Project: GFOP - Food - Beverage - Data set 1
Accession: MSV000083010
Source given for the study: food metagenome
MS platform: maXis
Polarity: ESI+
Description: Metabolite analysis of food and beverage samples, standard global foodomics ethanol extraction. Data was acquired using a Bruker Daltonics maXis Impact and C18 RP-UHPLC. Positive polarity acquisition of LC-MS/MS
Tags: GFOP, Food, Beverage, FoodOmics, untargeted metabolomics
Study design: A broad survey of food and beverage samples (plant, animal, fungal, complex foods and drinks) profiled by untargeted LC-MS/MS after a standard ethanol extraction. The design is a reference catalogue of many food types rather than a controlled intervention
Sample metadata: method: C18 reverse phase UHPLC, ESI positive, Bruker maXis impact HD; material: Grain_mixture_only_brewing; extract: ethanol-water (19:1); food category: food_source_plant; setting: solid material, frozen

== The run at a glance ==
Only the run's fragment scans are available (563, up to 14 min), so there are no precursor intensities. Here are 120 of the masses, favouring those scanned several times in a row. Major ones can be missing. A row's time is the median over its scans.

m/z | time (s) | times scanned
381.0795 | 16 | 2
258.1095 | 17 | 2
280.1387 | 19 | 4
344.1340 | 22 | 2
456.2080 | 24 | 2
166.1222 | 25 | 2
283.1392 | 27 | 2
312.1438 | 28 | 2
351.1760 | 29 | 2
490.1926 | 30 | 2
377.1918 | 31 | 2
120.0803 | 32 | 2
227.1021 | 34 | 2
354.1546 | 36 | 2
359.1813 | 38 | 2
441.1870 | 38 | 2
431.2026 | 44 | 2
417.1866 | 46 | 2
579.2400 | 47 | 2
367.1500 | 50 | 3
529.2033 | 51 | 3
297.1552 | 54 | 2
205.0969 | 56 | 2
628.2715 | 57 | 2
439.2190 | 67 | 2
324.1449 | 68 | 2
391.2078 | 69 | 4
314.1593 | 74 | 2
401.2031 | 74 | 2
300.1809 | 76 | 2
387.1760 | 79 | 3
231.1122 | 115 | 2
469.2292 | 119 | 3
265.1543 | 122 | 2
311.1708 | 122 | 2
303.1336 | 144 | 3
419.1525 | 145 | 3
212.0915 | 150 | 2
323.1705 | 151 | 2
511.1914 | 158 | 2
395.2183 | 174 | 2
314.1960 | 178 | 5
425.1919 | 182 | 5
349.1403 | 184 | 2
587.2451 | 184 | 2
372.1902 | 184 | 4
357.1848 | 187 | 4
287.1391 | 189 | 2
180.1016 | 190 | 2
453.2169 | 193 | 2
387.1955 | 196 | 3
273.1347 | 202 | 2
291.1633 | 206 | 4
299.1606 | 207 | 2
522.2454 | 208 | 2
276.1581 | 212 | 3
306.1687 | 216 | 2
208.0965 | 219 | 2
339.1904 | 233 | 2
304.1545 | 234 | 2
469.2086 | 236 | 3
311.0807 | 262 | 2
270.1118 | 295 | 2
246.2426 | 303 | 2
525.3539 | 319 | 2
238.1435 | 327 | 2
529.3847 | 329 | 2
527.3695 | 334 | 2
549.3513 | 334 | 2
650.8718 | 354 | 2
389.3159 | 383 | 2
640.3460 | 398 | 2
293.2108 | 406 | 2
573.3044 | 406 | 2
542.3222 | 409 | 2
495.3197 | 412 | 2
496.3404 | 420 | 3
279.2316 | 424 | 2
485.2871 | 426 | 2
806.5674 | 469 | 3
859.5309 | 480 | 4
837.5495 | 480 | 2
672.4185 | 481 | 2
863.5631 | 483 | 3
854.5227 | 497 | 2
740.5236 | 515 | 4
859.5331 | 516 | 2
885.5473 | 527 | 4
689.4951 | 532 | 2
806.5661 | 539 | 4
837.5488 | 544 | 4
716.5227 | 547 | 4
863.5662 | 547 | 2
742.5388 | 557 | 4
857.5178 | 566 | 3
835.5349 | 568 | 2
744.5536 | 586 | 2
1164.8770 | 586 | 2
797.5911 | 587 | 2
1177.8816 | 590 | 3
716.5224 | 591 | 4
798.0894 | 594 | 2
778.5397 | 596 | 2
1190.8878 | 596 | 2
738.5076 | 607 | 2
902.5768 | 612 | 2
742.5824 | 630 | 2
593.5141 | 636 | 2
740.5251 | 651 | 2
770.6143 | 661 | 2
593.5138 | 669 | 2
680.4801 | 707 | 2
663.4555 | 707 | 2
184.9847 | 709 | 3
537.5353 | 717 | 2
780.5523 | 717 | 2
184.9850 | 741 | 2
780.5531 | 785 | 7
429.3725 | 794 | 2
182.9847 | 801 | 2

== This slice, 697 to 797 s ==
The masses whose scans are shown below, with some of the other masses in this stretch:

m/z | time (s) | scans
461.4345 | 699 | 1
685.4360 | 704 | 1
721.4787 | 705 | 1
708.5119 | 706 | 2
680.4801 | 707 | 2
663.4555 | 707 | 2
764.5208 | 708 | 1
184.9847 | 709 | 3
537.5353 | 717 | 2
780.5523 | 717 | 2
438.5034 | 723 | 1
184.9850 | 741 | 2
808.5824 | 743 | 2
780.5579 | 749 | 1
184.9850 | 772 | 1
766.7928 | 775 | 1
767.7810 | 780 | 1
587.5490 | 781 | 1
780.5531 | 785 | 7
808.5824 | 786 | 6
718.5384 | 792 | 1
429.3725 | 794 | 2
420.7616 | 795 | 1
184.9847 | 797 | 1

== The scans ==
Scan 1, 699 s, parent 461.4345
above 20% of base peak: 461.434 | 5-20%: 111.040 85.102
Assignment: Best ion formula, uncertain: C31H57O2+. A better scan would help confirm this.

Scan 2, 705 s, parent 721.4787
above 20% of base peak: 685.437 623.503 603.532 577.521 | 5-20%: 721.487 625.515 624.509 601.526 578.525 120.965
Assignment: Best ion formula, uncertain: C39H71NaO8P+. A better scan would help confirm this. Some main peaks are unassigned, so the spectrum may be mixed.

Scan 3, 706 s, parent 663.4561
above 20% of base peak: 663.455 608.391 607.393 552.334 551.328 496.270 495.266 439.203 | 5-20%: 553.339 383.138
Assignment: Level 2: Tris(2,4-di-tert-butylphenyl)phosphate | C42H63O4P | [M+H]+ | CC(C)(C)c1cc(C(C)(C)C)ccc1OP(=O)(Oc1ccc(C(C)(C)C)cc1C(C)(C)C)Oc1ccc(C(C)(C)C)cc1C(C)(C)C.
Peak assignments: 383.138 = C22H24O4P+ | 439.203 = C26H32O4P+ | 495.266 = C30H40O4P+ | 551.328 = C34H48O4P+ | 607.393 = C38H56O4P+ | 663.455 = precursor

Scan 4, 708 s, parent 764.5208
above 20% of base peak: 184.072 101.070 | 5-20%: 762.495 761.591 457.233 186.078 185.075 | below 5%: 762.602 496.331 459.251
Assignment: Composition C43H75NO8P+; not identified further. Some main peaks are unassigned, so the spectrum may be mixed.

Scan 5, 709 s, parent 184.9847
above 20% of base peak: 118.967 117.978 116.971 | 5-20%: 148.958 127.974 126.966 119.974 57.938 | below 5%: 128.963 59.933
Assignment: Likely inorganic or metal-containing ion. Estimated probability 0.80.

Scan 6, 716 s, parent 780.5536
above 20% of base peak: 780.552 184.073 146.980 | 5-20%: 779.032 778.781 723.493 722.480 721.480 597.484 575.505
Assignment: Best ion formula, uncertain: C42H80NNaO8P+. Estimated probability 0.62.
Peak assignments: 146.980 = C2H5NaO4P+ | 721.480 = C39H71NaO8P+ | 723.493 = C39H73NaO8P+ | 780.552 = precursor

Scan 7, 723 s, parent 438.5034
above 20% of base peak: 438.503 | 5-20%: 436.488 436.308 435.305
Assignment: Best ion formula, uncertain: C30H64N+.

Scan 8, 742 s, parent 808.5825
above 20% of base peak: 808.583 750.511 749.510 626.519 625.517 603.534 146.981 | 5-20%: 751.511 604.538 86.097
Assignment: Likely formula C44H84NO8P ([M+Na]+, ion C44H84NNaO8P+). Estimated probability 0.70. Likely class: Glycerophospholipids.
Peak assignments: 86.097 = C5H12N+ | 146.981 = C2H5NaO4P+ | 749.510 = C41H75NaO8P+ | 808.583 = precursor

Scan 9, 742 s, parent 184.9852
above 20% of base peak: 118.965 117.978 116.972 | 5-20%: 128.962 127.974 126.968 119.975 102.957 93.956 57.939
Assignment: Likely inorganic or metal-containing ion. Estimated probability 0.80.

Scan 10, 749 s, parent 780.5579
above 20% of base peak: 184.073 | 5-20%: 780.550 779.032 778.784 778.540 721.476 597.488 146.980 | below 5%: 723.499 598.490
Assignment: Likely formula C44H78NO8P ([M+H]+, ion C44H79NO8P+). Estimated probability 0.95.
Peak assignments: 184.073 = C5H15NO4P+ | 721.476 = C41H70O8P+ | 780.550 = precursor

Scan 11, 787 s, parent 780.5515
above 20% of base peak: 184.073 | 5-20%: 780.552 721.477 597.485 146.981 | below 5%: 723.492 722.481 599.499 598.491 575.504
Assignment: Best ion formula, uncertain: C42H80NNaO8P+. Estimated probability 0.62.
Peak assignments: 146.981 = C2H5NaO4P+ | 721.477 = C39H71NaO8P+ | 780.552 = precursor

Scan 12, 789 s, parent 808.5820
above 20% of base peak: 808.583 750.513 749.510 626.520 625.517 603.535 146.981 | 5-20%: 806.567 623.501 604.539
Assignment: Likely formula C44H84NO8P ([M+Na]+, ion C44H84NNaO8P+). Estimated probability 0.70.
Peak assignments: 146.981 = C2H5NaO4P+ | 749.510 = C41H75NaO8P+ | 808.583 = precursor

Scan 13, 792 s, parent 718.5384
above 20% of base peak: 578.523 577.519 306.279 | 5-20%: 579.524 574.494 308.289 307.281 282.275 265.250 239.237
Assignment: phosphatidylethanolamine; PE 34:1; C39H76NO8P; [M+H]+.
Peak assignments: 239.237 = C16H31O+ | 265.250 = C18H33O+ | 306.279 = C20H36NO+ | 574.494 = C33H69NO4P+ | 577.519 = C37H69O4+

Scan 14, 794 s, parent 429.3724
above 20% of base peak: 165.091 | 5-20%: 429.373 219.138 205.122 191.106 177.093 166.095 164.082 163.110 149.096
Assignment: Likely formula C29H48O2 ([M+H]+, ion C29H49O2+). Estimated probability 0.73.
Peak assignments: 149.096 = C10H13O+ | 163.110 = C11H15O+ | 165.091 = C10H13O2+ | 191.106 = C12H15O2+ | 205.122 = C13H17O2+ | 219.138 = C14H19O2+ | 429.373 = precursor

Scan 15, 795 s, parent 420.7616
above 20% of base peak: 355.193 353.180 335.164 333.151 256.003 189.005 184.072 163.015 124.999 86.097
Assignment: Fragments with one fitting formula: 86.097 C5H12N+.

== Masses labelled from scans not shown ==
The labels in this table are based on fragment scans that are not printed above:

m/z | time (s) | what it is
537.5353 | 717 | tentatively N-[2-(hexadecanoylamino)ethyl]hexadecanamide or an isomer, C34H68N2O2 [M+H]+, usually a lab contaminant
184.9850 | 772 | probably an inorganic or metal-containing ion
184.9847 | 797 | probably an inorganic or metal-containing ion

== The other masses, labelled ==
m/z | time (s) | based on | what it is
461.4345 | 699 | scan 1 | tentatively C31H57O2+
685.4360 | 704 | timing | probably [M+Na]+ of the molecule that gives 663.4555 (putatively Tris(2,4-di-tert-butylphenyl)phosphate), usually a lab contaminant
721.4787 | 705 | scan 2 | tentatively C39H71NaO8P+ (the spectrum may be mixed)
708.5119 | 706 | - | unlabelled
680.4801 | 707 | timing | probably [M+NH4]+ of the molecule that gives 663.4555 (putatively Tris(2,4-di-tert-butylphenyl)phosphate), usually a lab contaminant
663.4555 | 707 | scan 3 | putatively Tris(2,4-di-tert-butylphenyl)phosphate, C42H63O4P [M+H]+, usually a lab contaminant
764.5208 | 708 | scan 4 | probably C43H75NO8P+ (the spectrum may be mixed)
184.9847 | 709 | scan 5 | probably an inorganic or metal-containing ion
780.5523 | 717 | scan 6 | tentatively C42H80NNaO8P+
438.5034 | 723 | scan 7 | tentatively C30H64N+
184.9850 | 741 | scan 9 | probably an inorganic or metal-containing ion
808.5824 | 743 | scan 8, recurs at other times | probably C44H84NO8P [M+Na]+ (perhaps background, or a peak's tail)
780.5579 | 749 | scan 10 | probably C44H78NO8P [M+H]+
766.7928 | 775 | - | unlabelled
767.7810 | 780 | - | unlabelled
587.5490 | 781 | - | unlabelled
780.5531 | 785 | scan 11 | tentatively C42H80NNaO8P+
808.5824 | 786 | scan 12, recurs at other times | probably C44H84NO8P [M+Na]+ (perhaps background, or a peak's tail)
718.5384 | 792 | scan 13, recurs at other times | PE 34:1, C39H76NO8P [M+H]+ (perhaps background, or a peak's tail)
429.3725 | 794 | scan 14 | probably C29H48O2 [M+H]+
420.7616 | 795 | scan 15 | unlabelled

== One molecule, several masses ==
- At 707 s, 3 masses probably come from one molecule, putatively Tris(2,4-di-tert-butylphenyl)phosphate (C42H63O4P), usually a lab contaminant: 663.4555 [M+H]+, 685.4360 [M+Na]+ and 680.4801 [M+NH4]+.